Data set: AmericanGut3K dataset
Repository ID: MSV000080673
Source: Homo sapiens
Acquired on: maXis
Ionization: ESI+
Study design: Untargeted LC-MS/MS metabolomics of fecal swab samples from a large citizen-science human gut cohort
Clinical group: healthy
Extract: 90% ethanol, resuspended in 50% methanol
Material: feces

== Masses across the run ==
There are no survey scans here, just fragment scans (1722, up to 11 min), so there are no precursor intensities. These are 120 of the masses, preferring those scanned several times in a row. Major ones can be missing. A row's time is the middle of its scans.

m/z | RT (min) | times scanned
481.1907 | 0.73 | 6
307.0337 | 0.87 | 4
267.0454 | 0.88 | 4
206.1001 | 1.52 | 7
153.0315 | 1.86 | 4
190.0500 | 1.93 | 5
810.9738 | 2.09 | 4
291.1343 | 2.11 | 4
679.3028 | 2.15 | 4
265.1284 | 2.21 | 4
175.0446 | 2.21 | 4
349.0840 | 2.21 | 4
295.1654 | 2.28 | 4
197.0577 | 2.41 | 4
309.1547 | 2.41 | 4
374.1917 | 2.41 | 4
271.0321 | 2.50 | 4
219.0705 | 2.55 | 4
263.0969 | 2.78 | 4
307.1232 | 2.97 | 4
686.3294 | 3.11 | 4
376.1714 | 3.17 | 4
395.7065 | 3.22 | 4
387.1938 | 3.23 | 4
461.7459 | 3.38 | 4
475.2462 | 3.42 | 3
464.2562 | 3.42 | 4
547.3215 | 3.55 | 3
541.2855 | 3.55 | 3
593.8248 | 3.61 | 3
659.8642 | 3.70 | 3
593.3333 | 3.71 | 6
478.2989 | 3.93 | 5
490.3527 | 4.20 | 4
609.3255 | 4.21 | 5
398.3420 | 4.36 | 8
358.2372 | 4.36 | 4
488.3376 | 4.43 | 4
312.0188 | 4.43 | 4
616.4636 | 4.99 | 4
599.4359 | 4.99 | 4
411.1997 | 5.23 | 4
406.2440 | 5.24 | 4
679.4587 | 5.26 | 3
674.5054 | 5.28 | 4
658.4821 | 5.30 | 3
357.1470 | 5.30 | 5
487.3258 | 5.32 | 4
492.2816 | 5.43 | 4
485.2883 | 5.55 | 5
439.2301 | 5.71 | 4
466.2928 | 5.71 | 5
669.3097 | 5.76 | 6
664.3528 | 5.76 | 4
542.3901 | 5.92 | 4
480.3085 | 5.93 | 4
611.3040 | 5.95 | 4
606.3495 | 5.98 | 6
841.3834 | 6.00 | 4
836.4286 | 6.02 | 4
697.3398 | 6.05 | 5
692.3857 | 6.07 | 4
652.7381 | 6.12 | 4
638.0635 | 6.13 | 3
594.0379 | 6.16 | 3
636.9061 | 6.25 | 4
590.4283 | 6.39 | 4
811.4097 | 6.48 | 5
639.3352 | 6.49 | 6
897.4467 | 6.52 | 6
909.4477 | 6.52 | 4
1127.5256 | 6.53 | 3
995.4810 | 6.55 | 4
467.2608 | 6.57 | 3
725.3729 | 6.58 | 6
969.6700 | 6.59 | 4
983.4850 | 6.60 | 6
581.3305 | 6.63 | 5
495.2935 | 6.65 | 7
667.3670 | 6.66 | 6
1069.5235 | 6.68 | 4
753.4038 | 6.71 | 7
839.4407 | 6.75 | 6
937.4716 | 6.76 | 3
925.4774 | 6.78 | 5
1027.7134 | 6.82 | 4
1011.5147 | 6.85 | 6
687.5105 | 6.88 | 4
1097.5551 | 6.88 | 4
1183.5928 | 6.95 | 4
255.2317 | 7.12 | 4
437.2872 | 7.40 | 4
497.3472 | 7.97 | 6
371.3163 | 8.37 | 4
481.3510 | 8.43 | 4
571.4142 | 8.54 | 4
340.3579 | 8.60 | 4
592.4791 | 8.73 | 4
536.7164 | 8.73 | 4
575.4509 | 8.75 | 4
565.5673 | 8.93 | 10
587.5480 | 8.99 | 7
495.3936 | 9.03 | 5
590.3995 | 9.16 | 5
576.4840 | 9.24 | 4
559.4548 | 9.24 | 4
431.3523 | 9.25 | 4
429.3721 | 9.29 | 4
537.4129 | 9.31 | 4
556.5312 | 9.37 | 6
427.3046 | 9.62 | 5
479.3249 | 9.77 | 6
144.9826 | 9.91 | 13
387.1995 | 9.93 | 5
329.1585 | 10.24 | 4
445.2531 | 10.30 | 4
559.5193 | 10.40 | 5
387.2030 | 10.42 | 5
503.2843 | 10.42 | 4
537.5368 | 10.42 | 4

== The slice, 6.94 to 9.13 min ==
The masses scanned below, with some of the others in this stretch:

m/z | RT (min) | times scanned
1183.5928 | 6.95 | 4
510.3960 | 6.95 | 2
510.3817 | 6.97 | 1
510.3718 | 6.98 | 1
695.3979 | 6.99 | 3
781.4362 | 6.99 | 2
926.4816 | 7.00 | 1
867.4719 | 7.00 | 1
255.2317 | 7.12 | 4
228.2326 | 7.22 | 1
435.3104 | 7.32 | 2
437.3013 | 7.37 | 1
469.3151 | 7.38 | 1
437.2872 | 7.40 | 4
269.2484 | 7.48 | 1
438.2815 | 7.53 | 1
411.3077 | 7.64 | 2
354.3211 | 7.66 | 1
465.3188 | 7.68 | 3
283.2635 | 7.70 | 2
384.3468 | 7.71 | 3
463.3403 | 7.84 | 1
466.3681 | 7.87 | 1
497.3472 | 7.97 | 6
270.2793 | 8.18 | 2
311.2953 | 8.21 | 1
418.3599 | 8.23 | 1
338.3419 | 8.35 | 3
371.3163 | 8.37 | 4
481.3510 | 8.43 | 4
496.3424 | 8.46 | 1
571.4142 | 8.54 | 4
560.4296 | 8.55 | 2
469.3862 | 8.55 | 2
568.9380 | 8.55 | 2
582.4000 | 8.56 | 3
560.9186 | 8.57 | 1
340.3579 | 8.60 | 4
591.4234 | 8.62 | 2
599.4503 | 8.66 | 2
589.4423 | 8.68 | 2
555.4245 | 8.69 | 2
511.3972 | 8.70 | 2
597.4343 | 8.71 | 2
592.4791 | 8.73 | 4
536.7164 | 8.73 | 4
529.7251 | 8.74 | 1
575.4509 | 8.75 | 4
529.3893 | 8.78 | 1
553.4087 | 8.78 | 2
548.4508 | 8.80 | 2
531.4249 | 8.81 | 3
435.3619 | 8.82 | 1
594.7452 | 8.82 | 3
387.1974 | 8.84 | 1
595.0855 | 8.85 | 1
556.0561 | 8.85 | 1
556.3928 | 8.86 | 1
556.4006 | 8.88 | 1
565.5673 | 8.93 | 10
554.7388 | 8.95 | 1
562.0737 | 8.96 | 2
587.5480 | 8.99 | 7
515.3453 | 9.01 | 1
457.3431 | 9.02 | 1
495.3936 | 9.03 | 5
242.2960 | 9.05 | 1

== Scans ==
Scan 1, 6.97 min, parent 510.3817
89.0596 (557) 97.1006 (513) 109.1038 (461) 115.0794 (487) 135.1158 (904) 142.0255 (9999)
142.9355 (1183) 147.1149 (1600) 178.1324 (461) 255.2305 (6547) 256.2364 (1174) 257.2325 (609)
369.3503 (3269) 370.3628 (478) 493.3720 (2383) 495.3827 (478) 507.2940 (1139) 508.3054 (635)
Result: By mass alone: 135.1158 C10H15+, 97.1006 C7H13+, 89.0596 C4H9O2+. No confident formula. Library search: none.

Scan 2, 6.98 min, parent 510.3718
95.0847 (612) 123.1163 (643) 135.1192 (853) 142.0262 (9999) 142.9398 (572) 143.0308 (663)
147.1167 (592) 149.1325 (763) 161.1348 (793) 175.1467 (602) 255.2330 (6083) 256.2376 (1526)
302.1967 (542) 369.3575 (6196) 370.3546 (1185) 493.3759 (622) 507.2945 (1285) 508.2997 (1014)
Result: Ion formula probably C29H53NO4P+. This scan alone may not settle the call.

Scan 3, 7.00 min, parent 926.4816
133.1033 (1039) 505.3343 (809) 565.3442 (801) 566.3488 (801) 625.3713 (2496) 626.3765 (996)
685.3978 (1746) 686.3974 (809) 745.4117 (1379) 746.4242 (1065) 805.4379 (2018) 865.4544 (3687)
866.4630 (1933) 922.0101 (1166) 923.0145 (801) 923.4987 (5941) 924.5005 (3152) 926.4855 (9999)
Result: Ion formula probably C45H74NaO18+. The selected precursor is its M+1 isotope peak.

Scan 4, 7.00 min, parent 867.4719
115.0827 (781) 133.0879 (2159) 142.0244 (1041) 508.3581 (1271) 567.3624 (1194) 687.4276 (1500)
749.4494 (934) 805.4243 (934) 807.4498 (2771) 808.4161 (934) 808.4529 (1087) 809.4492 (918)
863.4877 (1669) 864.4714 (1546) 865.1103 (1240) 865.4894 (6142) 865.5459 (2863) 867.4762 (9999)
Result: Neutral losses: C2H4O2 to 807.4498. No confident formula. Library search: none.

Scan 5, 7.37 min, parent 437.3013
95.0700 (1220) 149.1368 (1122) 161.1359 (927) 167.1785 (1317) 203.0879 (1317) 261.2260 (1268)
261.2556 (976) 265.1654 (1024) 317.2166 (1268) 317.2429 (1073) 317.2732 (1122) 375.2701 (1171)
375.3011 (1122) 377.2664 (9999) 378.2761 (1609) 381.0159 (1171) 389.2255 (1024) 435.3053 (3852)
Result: Ion formula probably C22H46O6P+. This scan alone may not settle the call.

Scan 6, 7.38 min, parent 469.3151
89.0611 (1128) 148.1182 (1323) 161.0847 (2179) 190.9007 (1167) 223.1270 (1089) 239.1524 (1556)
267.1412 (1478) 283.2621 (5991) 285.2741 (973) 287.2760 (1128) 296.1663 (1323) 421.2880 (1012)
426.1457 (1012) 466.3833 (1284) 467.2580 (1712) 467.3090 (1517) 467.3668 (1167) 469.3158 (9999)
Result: Ion formula probably C26H45O7+. This scan alone may not settle the call.

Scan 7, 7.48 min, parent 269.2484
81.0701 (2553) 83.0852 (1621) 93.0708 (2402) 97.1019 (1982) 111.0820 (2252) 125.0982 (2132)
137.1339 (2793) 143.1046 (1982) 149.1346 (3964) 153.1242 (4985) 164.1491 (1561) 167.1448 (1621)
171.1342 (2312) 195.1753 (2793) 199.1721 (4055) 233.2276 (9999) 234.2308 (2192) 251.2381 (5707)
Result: Composition C17H33O2+; not identified further. This scan alone may not settle the call. Much of the strong signal is not assigned to this ion.

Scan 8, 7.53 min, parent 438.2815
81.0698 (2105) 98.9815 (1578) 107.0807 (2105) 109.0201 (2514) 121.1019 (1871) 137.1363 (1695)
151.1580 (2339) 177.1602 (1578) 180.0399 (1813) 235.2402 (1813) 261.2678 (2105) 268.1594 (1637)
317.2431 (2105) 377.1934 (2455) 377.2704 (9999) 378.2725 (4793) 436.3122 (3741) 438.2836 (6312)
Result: By mass alone: 121.1019 C9H13+, 107.0807 C3H11N2O2+, 81.0698 C6H9+. No confident formula. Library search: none.

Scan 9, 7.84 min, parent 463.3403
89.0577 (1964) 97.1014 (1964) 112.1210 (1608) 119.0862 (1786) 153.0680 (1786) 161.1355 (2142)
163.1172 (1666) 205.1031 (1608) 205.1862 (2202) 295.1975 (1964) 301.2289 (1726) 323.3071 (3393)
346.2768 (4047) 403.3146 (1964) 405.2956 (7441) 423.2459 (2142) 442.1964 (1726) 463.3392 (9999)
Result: Ion formula probably C28H47O5+. This scan alone may not settle the call. Much of the strong signal is not assigned to this ion.

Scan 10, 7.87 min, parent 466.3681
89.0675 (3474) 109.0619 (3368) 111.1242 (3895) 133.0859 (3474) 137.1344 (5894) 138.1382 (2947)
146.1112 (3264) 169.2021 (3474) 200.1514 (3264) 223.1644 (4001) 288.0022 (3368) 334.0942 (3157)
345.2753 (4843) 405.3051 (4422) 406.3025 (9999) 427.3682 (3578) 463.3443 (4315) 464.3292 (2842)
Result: No confident formula. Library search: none.

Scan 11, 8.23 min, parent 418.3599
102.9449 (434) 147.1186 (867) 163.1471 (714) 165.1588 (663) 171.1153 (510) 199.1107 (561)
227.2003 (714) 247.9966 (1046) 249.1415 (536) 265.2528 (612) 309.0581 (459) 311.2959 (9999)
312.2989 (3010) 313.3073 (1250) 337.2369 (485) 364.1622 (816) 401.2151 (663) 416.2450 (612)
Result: Ion formula probably C24H49O5+. The selected precursor is its M+1 isotope peak.

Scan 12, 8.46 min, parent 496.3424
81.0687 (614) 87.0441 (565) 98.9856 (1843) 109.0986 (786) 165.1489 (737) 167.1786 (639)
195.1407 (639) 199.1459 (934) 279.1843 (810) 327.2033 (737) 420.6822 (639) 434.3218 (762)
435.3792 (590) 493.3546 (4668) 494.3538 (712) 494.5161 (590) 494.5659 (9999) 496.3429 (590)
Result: By mass alone: 167.1786 C12H23+, 87.0441 C4H7O2+. No confident formula. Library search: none.

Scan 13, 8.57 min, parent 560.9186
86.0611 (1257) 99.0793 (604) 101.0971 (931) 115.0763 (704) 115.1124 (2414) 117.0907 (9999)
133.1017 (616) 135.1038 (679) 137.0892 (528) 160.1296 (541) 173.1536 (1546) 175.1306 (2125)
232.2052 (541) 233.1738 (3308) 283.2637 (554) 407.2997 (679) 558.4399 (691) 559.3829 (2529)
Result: By mass alone: 173.1536 C10H21O2+, 115.1124 C7H15O+. No confident formula. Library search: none.

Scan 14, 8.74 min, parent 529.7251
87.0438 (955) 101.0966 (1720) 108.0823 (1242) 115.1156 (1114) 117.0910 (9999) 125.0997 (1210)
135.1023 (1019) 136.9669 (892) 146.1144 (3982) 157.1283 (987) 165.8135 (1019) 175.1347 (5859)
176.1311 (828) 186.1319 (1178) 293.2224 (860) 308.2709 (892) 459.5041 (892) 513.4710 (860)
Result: By mass alone: 135.1023 C6H15O3+, 101.0966 C6H13O+, 87.0438 C4H7O2+. No confident formula. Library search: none.

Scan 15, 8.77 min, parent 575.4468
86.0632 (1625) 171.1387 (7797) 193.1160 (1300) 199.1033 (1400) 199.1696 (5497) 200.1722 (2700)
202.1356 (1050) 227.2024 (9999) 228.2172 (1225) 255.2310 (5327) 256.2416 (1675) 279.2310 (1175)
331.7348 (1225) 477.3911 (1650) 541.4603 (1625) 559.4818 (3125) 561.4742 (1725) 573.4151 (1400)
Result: Neutral losses: H2S to 541.4603. By mass alone: 171.1387 C10H19O2+. No confident formula. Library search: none.

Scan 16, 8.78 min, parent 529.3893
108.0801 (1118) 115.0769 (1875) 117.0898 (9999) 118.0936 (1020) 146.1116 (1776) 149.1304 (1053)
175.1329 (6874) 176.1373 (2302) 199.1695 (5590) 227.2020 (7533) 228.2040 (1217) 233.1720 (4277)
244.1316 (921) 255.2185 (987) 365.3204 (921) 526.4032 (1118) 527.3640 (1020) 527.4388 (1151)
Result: Ion formula probably C33H53O5+. This scan alone may not settle the call.

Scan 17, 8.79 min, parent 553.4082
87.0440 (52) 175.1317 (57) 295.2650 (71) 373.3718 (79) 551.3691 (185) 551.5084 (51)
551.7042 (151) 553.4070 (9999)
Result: Composition C30H58NaO7+; not identified further. Another ion of the same compound would help confirm this.

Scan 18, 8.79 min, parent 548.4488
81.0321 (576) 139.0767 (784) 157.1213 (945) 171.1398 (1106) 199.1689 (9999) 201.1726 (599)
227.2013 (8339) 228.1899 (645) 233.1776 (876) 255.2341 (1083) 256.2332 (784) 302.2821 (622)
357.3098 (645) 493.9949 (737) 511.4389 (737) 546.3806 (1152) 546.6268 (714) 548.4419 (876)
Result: Ion formula probably C30H62NO7+. This scan alone may not settle the call.
Assigned peaks:
- 157.1213 = C9H17O2+
- 199.1689 = C12H23O2+
- 227.2013 = C14H27O2+

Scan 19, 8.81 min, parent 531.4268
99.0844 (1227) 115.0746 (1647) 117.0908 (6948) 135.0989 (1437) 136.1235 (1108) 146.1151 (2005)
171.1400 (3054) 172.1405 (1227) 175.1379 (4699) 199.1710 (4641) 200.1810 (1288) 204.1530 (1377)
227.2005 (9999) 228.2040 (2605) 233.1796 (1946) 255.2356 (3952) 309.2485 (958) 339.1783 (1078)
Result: Ion formula probably C30H59O7+. Much of the strong signal is not assigned to this ion.

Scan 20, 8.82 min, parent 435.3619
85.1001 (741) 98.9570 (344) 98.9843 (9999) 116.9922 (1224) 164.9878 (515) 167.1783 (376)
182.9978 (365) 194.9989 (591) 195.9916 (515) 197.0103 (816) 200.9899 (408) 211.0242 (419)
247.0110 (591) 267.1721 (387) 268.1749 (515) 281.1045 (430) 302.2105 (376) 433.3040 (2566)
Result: [M+H]+ of C24H51O4P; best candidate, uncertain: Tris(2-ethylhexyl)phosphate, CCCCC(CC)COP(=O)(OCC(CC)CCCC)OCC(CC)CCCC.
Assigned peaks:
- 85.1001 = C6H13+
- 98.9843 = H4O4P+
Ranked candidates for C24H51O4P [M+H]+:
- Tris(2-ethylhexyl)phosphate, CCCCC(CC)COP(=O)(OCC(CC)CCCC)OCC(CC)CCCC: 0.62
- dodecyl dihexyl phosphate, CCCCCCCCCCCCOP(=O)(OCCCCCC)OCCCCCC: 0.08
- trioctyl phosphate, CCCCCCCCOP(=O)(OCCCCCCCC)OCCCCCCCC: 0.06
- didodecyl hydrogen phosphate, CCCCCCCCCCCCOP(=O)(O)OCCCCCCCCCCCC: 0.03
- not listed: 0.21

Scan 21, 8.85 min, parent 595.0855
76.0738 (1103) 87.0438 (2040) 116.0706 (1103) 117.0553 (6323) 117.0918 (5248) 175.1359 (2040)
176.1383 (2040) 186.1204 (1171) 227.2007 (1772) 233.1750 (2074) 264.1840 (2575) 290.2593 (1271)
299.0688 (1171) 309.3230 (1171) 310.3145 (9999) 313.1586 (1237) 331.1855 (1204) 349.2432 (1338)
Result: By mass alone: 117.0553 C5H9O3+, 116.0706 C5H10NO2+, 87.0438 C4H7O2+. No confident formula. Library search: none.

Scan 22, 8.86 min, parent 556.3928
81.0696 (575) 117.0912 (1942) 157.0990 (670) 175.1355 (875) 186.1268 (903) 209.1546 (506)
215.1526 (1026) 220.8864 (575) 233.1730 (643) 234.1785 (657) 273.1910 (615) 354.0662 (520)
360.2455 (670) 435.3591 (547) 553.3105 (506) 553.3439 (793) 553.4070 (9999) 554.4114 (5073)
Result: By mass alone: 117.0912 C6H13O2+, 81.0696 C6H9+. No confident formula. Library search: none.

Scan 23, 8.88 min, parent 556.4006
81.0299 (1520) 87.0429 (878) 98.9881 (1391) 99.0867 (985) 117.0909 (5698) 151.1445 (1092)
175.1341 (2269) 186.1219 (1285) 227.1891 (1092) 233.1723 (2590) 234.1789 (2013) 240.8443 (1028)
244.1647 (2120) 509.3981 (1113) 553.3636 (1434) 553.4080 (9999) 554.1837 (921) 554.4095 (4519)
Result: Ion formula probably C34H54NO5+. This scan alone may not settle the call. Much of the strong signal is not assigned to this ion.

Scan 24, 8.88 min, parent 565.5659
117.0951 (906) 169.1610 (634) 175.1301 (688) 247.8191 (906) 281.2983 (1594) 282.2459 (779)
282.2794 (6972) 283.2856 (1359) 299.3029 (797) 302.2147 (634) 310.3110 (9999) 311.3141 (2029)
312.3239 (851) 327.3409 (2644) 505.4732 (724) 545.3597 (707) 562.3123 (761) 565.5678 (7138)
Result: Ion formula probably C36H73N2O2+.
Assigned peaks:
- 282.2794 = C18H36NO+
- 310.3110 = C20H40NO+
- 312.3239 = C20H42NO+
- 565.5678 = precursor
Ranked candidates for C36H72N2O2 [M+H]+:
- N-[2-(hexadecanoylamino)ethyl]octadecanamide, CCCCCCCCCCCCCCCCCC(=O)NCCNC(=O)CCCCCCCCCCCCCCC: 0.20
- N-[4-(hexadecanoylamino)butyl]hexadecanamide, CCCCCCCCCCCCCCCC(=O)NCCCCNC(=O)CCCCCCCCCCCCCCC: 0.17
- not listed: 0.63

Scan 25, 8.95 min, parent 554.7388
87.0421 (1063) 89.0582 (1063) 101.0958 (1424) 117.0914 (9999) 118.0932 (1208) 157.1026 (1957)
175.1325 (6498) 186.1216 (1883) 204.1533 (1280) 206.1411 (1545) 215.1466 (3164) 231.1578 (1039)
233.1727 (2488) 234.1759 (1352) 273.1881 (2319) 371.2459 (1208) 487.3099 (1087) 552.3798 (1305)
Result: By mass alone: 117.0914 C6H13O2+. No confident formula. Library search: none.

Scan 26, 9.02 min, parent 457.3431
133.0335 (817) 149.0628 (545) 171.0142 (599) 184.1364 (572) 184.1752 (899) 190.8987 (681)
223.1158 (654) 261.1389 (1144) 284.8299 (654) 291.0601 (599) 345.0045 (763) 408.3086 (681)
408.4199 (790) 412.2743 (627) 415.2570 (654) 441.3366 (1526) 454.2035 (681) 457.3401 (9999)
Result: Ion formula probably C28H45N2O3+. This scan alone may not settle the call.

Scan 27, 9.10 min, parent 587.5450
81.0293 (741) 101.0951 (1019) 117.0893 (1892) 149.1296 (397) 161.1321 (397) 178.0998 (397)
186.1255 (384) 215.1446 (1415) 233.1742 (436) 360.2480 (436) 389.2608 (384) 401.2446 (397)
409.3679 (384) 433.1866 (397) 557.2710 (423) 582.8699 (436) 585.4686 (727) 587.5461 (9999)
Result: Ion formula probably C36H72N2NaO2+. Another ion of the same compound would help confirm this.

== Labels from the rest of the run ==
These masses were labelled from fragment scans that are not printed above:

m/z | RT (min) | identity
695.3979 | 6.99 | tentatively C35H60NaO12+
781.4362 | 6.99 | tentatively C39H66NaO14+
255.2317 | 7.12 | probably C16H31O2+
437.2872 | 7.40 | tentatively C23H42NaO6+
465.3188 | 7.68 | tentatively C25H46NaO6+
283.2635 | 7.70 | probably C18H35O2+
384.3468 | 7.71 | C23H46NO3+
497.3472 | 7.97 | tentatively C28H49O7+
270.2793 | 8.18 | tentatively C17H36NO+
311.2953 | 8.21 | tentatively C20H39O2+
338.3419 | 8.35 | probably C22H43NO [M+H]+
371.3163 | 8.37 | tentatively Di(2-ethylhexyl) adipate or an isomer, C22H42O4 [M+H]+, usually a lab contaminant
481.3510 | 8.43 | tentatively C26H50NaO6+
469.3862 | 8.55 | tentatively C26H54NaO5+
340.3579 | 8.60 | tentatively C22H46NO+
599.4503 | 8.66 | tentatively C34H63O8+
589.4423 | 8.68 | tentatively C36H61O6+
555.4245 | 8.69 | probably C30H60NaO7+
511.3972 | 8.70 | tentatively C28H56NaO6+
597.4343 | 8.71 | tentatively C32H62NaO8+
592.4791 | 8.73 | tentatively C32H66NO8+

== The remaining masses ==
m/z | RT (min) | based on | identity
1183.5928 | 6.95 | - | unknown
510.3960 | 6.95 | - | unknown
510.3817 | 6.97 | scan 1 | unknown
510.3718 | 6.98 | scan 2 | tentatively C29H53NO4P+
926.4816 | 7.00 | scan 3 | perhaps an isotope peak of C45H74NaO18+
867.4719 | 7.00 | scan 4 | unknown
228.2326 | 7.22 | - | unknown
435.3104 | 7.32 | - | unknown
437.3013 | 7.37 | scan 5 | tentatively C22H46O6P+
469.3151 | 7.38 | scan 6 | tentatively C26H45O7+
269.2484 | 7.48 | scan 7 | probably C17H33O2+ (the spectrum may be mixed)
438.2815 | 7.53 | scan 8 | unknown
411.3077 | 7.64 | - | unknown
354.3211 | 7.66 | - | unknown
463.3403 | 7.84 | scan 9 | tentatively C28H47O5+ (the spectrum may be mixed)
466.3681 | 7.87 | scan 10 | unknown
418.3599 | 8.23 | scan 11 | perhaps an isotope peak of C24H49O5+
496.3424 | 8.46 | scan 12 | unknown
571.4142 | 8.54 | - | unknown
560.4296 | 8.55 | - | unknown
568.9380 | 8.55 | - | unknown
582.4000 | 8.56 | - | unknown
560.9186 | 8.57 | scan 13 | unknown
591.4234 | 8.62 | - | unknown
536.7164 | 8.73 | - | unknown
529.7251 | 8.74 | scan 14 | unknown
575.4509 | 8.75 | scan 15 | unknown
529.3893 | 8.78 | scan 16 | tentatively C33H53O5+
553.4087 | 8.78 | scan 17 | probably C30H58NaO7+
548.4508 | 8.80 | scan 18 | tentatively C30H62NO7+
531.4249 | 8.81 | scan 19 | tentatively C30H59O7+ (the spectrum may be mixed)
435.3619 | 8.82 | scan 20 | tentatively Tris(2-ethylhexyl)phosphate, C24H51O4P [M+H]+, usually a lab contaminant
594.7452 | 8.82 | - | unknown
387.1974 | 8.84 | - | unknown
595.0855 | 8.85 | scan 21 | unknown
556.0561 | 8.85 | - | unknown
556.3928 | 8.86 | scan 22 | unknown
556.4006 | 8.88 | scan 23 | tentatively C34H54NO5+ (the spectrum may be mixed)
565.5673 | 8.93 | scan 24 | tentatively C36H73N2O2+
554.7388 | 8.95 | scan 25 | unknown
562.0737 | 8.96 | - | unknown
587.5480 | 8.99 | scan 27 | tentatively C36H72N2NaO2+
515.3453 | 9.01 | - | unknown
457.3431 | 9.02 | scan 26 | tentatively C28H45N2O3+
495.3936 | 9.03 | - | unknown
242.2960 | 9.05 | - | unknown